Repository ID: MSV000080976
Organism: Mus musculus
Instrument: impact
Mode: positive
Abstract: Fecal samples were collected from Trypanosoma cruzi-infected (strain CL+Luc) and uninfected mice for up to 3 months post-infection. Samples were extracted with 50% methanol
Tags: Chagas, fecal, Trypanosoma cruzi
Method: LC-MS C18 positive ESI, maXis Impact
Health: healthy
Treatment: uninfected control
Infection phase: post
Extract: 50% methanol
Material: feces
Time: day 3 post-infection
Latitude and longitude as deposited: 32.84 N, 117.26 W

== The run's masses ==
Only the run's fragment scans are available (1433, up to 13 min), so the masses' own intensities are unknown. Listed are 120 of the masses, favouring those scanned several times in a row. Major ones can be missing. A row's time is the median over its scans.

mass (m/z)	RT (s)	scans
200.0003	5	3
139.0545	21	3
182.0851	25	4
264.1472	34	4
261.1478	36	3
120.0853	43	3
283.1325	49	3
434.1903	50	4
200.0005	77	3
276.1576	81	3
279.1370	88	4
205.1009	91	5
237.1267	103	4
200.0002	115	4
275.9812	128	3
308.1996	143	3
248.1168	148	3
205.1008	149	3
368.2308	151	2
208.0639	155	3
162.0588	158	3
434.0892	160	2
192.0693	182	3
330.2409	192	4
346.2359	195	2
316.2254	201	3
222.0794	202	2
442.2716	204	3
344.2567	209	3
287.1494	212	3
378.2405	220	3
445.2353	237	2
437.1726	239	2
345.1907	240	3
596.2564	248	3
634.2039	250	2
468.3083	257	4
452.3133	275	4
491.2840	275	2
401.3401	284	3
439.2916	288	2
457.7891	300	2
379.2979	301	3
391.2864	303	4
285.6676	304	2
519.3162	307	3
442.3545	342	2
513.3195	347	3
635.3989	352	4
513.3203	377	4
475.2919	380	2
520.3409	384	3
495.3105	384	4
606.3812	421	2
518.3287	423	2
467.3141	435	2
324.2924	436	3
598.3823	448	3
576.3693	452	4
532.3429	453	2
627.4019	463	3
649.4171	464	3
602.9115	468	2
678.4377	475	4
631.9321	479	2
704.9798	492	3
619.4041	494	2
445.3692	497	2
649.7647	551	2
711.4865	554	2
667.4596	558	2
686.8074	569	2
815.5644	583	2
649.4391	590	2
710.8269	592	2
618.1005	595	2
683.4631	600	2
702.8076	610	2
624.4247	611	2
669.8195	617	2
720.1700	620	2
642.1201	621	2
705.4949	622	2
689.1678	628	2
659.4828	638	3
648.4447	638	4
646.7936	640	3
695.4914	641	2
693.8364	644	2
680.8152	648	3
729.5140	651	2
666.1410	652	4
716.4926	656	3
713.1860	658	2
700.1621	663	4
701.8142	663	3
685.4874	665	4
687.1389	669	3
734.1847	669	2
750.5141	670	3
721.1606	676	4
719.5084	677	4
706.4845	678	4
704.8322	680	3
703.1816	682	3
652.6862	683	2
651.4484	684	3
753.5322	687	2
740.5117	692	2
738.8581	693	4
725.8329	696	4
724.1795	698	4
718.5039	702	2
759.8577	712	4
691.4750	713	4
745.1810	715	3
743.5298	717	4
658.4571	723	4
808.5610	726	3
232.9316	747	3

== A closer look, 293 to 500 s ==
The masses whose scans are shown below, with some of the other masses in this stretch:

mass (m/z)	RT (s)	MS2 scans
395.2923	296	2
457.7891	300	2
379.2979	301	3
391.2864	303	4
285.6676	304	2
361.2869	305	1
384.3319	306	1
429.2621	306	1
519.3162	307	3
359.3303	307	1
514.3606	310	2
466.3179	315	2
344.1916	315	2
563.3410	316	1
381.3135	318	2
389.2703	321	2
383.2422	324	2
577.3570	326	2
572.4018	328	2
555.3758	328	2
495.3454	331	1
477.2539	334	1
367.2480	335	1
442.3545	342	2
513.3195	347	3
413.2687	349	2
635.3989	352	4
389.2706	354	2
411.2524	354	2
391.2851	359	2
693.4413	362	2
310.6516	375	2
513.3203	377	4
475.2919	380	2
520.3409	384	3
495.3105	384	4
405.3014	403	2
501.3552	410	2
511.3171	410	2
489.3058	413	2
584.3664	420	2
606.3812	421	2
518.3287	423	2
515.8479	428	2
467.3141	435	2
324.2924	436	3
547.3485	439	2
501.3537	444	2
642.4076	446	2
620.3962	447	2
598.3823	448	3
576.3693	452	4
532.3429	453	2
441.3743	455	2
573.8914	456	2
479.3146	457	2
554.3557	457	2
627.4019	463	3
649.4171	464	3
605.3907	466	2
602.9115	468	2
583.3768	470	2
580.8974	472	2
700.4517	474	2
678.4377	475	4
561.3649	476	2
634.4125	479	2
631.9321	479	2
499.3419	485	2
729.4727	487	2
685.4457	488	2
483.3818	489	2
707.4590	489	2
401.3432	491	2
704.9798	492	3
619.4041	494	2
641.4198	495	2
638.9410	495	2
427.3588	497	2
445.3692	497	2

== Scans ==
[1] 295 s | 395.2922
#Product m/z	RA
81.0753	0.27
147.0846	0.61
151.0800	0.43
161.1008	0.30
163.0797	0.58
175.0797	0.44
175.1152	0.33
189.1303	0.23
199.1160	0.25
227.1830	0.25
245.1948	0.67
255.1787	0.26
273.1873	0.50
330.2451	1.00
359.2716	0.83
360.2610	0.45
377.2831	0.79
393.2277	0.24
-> Losses from the precursor: H2O to 377.2831, 2 H2O to 359.2716. Ion formula C22H39N2O4+; adduct and structure open. This scan alone may not settle the call. Much of the strong signal is not assigned to this ion.

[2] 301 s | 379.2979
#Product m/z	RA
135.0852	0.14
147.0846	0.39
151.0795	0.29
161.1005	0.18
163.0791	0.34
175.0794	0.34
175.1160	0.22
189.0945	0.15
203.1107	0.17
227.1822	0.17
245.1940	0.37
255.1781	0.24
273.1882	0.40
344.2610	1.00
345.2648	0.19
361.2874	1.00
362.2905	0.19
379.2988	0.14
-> Losses from the precursor: H2O to 361.2874, H2O + NH3 to 344.2610. Ion formula probably C22H39N2O3+. This scan alone may not settle the call. Much of the strong signal is not assigned to this ion.

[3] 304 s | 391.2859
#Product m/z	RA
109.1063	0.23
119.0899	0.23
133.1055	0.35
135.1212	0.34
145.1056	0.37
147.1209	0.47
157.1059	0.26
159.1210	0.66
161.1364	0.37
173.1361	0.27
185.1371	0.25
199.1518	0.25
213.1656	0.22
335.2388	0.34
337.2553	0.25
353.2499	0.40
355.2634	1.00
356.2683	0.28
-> Losses from the precursor: 2 H2O to 355.2634, 3 H2O to 337.2553. Ion formula C24H39O4+; adduct and structure open. This scan alone may not settle the call. Much of the strong signal is not assigned to this ion.

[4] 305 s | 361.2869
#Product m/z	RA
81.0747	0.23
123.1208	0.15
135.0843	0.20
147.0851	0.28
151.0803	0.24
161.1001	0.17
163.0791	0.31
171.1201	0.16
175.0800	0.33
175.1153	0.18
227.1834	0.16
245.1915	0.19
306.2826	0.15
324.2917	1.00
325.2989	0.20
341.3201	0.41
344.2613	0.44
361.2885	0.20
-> Losses from the precursor: NH3 to 344.2613. Ion formula C22H37N2O2+; adduct and structure open. This scan alone may not settle the call. Much of the strong signal is not assigned to this ion.

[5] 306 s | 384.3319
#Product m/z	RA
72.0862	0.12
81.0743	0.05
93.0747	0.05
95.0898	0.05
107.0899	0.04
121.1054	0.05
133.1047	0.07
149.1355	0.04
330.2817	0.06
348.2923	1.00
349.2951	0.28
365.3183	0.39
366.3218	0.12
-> Ion C22H43N2O3+, likely [M+H]+ of C22H42N2O3; structure open. What was isolated is the M+1 isotope of that ion.

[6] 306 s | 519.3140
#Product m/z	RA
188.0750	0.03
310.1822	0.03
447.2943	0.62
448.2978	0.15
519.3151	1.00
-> Ion C24H48NaO10+, likely [M+Na]+ of C24H48O10; structure open. Likely class: Carboxylic acids and derivatives. This scan alone may not settle the call.
Possible structures for C24H48O10 [M+Na]+ (probability):
- CC(O)COC(C)COC(C)COC(C)COC(C)COC(C)COC(C)COCCC(=O)O: 16%
- CC(O)COC(C)COC(C)COC(C)COC(C)COC(C)COC(C)COC(C)C(=O)O (in silico): 3%
- not listed: 81%

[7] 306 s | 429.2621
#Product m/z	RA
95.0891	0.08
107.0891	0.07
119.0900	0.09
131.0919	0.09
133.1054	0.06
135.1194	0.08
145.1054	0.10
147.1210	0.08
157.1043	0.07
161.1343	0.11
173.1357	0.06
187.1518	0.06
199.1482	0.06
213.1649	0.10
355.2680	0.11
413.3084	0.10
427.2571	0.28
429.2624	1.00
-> Ion formula C24H38NaO5+; adduct and structure open. This scan alone may not settle the call.

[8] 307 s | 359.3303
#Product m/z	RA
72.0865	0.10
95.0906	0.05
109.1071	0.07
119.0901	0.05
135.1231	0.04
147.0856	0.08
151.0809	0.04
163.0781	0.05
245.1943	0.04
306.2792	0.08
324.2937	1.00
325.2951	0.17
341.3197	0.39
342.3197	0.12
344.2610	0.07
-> Losses from the precursor: H2O to 341.3197, H2O + NH3 to 324.2937. Peaks explained: 341.3197 C20H41N2O2+, 324.2937 C20H38NO2+, 306.2792 C20H36NO+. Ion formula probably C20H43N2O3+.
Possible structures for C20H42N2O3 [M+H]+ (probability):
- NCCCCNC(=O)CCCCCCCCC(O)CCCCCCO (in silico): 7%
- NCCCCNC(=O)CCCCCCCC(O)CCCCCCCO (in silico): 6%
- not listed: 87%

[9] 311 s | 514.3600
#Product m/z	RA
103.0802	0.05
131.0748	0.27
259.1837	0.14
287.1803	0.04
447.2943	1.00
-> Appears at about the same time as scan 6, and the two masses fit one molecule, C24H48O10, as [M+Na]+ there and [M+NH4]+ here. That would make the ion C24H52NO10+.

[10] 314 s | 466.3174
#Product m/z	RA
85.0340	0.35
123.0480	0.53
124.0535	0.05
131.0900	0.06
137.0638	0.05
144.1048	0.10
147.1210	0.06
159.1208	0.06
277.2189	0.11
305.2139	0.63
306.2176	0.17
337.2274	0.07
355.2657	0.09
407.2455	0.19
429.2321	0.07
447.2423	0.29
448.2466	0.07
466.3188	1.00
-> Losses from the precursor: C3H9N to 407.2455. Assigned ions: 407.2455 C23H35O6+, 305.2139 C19H29O3+. Ion C26H44NO6+, likely [M+H]+ of C26H43NO6; structure open.

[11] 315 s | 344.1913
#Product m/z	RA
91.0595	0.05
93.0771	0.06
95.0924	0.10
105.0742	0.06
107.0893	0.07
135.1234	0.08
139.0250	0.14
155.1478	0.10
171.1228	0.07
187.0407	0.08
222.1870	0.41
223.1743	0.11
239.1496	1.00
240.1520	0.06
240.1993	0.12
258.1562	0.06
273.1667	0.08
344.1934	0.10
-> Formula candidates: C17H30NO4S+, score 0.29.

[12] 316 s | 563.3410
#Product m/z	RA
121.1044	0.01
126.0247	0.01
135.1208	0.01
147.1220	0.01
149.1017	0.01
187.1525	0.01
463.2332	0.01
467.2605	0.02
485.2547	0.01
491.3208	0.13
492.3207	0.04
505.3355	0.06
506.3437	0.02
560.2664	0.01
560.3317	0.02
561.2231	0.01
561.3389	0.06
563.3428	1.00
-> Ion formula probably C27H51N2O8S+. This scan alone may not settle the call.
Possible structures for C27H50N2O8S [M+H]+ (probability):
- C[N+](C)(C)CC(CC(=O)[O-])OC(=O)CCCCCCCC=CCCCCCCCC(=O)NCCS(=O)(=O)O (in silico): 10%
- not listed: 90%

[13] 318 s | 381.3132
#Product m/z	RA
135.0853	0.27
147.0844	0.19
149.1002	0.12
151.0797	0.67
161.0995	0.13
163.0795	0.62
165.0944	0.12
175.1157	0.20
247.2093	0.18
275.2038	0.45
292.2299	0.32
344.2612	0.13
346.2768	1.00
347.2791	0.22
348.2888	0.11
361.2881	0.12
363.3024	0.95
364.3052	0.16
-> Losses from the precursor: H2O to 363.3024, H2O + NH3 to 346.2768. Ion formula probably C22H41N2O3+. This scan alone may not settle the call. Much of the strong signal is not assigned to this ion.

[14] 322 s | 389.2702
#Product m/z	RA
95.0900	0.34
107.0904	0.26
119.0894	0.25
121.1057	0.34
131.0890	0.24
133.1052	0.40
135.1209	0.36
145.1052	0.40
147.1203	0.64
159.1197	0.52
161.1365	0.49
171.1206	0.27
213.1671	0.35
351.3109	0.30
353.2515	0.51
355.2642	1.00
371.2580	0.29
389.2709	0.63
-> Losses from the precursor: H2O to 371.2580, 2 H2O to 353.2515. Ion formula C24H37O4+; adduct and structure open. This scan alone may not settle the call. Much of the strong signal is not assigned to this ion.

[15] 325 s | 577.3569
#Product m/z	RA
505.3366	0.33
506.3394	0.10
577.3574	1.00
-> Ion C27H54NaO11+, likely [M+Na]+ of C27H54O11; structure open. Likely class: Organooxygen compounds. This ion alone may not settle the call.

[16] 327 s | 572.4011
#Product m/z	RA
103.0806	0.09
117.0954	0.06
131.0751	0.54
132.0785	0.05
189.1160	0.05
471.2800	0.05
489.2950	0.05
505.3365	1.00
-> Elutes with scan 15, and the two masses fit one molecule, C27H54O11, as [M+Na]+ there and [M+NH4]+ here. The ion is then C27H58NO11+.

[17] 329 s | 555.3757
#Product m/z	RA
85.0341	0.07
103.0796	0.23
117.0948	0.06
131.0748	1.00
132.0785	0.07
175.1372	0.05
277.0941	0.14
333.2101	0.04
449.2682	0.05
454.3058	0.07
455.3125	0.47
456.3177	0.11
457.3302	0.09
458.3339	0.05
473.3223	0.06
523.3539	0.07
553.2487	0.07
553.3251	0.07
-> Comes out with scan 15, and the two masses fit one molecule, C27H54O11, as [M+Na]+ there and [M+H]+ here. So this ion is probably C27H55O11+.

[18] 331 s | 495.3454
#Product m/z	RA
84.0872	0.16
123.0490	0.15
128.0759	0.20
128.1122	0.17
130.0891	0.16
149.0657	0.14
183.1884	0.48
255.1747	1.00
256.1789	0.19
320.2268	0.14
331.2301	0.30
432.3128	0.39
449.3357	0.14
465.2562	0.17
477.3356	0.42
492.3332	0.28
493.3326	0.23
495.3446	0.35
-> Losses from the precursor: H2O to 477.3356. Ion formula probably C27H47N2O6+. This scan alone may not settle the call.

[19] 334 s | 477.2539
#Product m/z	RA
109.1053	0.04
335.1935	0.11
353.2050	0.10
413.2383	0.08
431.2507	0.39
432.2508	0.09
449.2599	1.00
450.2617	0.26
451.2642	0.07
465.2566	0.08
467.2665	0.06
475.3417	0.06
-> Losses from the precursor: CO to 449.2599, CH2O2 to 431.2507.

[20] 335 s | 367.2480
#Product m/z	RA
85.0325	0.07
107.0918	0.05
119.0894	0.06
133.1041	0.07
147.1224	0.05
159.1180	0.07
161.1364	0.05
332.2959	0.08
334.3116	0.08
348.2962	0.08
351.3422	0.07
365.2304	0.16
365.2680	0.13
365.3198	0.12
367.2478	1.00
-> Ion formula probably C19H36NaO5+. This ion alone may not settle the call.

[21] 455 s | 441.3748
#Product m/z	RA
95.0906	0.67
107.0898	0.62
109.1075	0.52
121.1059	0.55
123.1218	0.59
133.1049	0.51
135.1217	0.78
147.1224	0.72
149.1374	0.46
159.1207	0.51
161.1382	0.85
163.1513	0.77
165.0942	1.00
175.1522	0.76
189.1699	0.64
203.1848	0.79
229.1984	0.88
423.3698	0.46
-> Ion formula probably C30H49O2+. Much of the strong signal is not assigned to this ion.

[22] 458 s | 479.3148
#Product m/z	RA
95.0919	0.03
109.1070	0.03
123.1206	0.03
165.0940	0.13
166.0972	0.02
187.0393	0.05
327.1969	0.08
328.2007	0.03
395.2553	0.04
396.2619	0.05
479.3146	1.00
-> Ion C29H44NaO4+, likely [M+Na]+ of C29H44O4; structure open.

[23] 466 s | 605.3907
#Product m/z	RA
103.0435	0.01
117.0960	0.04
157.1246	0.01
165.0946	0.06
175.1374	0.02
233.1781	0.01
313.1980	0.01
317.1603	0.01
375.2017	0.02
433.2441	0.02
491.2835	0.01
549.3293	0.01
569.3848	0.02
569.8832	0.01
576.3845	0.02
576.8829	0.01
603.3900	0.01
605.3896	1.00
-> Losses from the precursor: C4H8 to 549.3293.

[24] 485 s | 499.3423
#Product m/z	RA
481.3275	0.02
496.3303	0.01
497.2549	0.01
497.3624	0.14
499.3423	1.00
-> Ion formula probably C29H48NaO5+. This scan alone may not settle the call.

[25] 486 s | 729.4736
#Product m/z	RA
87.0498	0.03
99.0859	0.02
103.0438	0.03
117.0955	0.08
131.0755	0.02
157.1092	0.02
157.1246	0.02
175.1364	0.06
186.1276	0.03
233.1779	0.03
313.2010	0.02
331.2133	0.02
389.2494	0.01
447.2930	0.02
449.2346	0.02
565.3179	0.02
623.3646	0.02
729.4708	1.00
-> Not annotated.

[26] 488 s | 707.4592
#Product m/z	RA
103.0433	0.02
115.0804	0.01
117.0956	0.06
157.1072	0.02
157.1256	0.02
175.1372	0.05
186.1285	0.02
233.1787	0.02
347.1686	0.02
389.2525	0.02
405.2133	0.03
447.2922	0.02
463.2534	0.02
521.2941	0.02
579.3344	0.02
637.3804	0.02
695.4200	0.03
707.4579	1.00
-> Ion formula probably C34H68NaO13+. This scan alone may not settle the call.

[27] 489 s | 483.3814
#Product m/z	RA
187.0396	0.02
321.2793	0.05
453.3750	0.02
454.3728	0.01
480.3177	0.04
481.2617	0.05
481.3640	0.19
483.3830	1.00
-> Ion formula probably C30H52NaO3+. This scan alone may not settle the call.

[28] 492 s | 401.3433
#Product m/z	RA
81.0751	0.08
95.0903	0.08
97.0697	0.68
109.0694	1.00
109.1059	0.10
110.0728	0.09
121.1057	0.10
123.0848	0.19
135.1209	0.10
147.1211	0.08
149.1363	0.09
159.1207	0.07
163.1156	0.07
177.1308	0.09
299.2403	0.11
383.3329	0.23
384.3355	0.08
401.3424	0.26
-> Losses from the precursor: H2O to 383.3329. Assigned product ions: 383.3329 C27H43O+, 299.2403 C21H31O+. Ion C27H45O2+, likely [M+H]+ of C27H44O2; structure open. Much of the strong signal is not assigned to this ion.

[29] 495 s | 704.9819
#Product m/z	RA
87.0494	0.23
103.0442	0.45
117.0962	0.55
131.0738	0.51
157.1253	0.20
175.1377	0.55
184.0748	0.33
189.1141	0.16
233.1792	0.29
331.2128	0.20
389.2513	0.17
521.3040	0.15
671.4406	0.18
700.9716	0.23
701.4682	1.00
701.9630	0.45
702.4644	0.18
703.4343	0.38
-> No annotation.

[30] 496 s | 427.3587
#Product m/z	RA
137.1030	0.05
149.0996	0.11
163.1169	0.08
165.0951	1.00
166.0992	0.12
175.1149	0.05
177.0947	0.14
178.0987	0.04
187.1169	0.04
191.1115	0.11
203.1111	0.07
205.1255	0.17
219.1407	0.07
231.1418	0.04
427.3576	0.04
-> Ion formula C29H47O2+; adduct and structure open. This scan alone may not settle the call. Much of the strong signal is not assigned to this ion.

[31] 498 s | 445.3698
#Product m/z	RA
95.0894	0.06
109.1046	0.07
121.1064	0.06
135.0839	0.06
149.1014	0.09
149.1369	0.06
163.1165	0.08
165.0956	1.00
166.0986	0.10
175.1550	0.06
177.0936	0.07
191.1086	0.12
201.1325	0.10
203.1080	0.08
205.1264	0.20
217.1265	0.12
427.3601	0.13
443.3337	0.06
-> Losses from the precursor: H2O to 427.3601. Ion formula C29H49O3+; adduct and structure open. This scan alone may not settle the call. Much of the strong signal is not assigned to this ion.

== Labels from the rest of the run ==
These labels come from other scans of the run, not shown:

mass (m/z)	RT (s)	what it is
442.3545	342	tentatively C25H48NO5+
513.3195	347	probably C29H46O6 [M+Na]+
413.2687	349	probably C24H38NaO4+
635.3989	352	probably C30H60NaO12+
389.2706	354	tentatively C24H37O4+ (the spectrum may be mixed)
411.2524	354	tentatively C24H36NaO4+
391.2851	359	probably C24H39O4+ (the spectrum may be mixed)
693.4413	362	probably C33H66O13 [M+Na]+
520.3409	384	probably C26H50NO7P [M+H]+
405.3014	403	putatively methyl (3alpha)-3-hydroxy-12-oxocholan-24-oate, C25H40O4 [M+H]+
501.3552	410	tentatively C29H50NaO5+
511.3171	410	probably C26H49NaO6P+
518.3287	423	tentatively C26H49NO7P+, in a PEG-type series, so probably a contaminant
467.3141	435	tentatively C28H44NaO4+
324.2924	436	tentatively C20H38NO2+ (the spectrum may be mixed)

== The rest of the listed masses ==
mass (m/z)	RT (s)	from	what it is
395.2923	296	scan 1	probably C22H39N2O4+ (the spectrum may be mixed)
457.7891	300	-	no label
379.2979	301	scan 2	tentatively C22H39N2O3+ (the spectrum may be mixed)
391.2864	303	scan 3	probably C24H39O4+ (the spectrum may be mixed)
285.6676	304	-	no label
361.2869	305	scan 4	probably C22H37N2O2+ (the spectrum may be mixed)
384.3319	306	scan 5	perhaps an isotope peak of C22H43N2O3+
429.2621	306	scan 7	probably C24H38NaO5+
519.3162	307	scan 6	probably C24H48O10 [M+Na]+
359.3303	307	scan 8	tentatively C20H43N2O3+
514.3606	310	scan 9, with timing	probably [M+NH4]+ of the molecule that gives 519.3162 (C24H48O10)
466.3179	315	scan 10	probably C26H43NO6 [M+H]+
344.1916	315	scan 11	no label
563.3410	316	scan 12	tentatively C27H51N2O8S+
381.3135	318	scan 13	tentatively C22H41N2O3+ (the spectrum may be mixed)
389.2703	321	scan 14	probably C24H37O4+ (the spectrum may be mixed)
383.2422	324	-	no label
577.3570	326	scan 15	probably C27H54O11 [M+Na]+
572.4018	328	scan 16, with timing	probably [M+NH4]+ of the molecule that gives 577.3570 (C27H54O11)
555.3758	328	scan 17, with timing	probably [M+H]+ of the molecule that gives 577.3570 (C27H54O11)
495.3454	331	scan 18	tentatively C27H47N2O6+
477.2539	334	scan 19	no label
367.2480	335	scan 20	tentatively C19H36NaO5+
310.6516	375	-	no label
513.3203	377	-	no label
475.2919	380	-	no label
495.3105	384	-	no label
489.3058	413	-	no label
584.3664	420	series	probably an ethoxylated polymer, one of a series with steps of C2H4O
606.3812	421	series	probably an ethoxylated polymer, one of a series with steps of C2H4O
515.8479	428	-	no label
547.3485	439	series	probably an ethoxylated polymer, one of a series with steps of C2H4O
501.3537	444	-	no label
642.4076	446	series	probably an ethoxylated polymer, one of a series with steps of C2H4O
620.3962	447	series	probably an ethoxylated polymer, one of a series with steps of C2H4O
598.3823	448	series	probably an ethoxylated polymer, one of a series with steps of C2H4O
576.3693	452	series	probably an ethoxylated polymer, one of a series with steps of C2H4O
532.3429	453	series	probably an ethoxylated polymer, one of a series with steps of C2H4O
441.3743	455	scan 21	tentatively C30H49O2+ (the spectrum may be mixed)
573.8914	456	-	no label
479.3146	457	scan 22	probably C29H44O4 [M+Na]+
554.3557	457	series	probably an ethoxylated polymer, one of a series with steps of C2H4O
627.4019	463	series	probably an ethoxylated polymer, one of a series with steps of C2H4O
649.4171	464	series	probably an ethoxylated polymer, one of a series with steps of C2H4O
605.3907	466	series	probably an ethoxylated polymer, one of a series with steps of C2H4O
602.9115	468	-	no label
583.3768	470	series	probably an ethoxylated polymer, one of a series with steps of C2H4O
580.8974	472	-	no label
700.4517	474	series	probably an ethoxylated polymer, one of a series with steps of C2H4O
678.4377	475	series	probably an ethoxylated polymer, one of a series with steps of C2H4O
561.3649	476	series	probably an ethoxylated polymer, one of a series with steps of C2H4O
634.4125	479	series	probably an ethoxylated polymer, one of a series with steps of C2H4O
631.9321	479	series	probably an ethoxylated polymer, one of a series with steps of C2H4O
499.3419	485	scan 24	tentatively C29H48NaO5+
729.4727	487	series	probably an ethoxylated polymer, one of a series with steps of C2H4O
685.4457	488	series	probably an ethoxylated polymer, one of a series with steps of C2H4O
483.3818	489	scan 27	tentatively C30H52NaO3+
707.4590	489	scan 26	tentatively C34H68NaO13+, in a PEG-type series, so probably a contaminant
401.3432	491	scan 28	probably C27H44O2 [M+H]+ (the spectrum may be mixed)
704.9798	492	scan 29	no label
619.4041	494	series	probably an ethoxylated polymer, one of a series with steps of C2H4O
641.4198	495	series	probably an ethoxylated polymer, one of a series with steps of C2H4O
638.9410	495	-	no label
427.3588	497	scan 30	probably C29H47O2+ (the spectrum may be mixed)
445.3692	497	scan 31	probably C29H49O3+ (the spectrum may be mixed)

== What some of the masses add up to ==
- At 307 s, 2 masses probably come from one molecule, C24H48O10: 519.3162 [M+Na]+ and 514.3606 [M+NH4]+.
- At 326 s, 3 masses probably come from one molecule, C27H54O11: 577.3570 [M+Na]+, 555.3758 [M+H]+ and 572.4018 [M+NH4]+.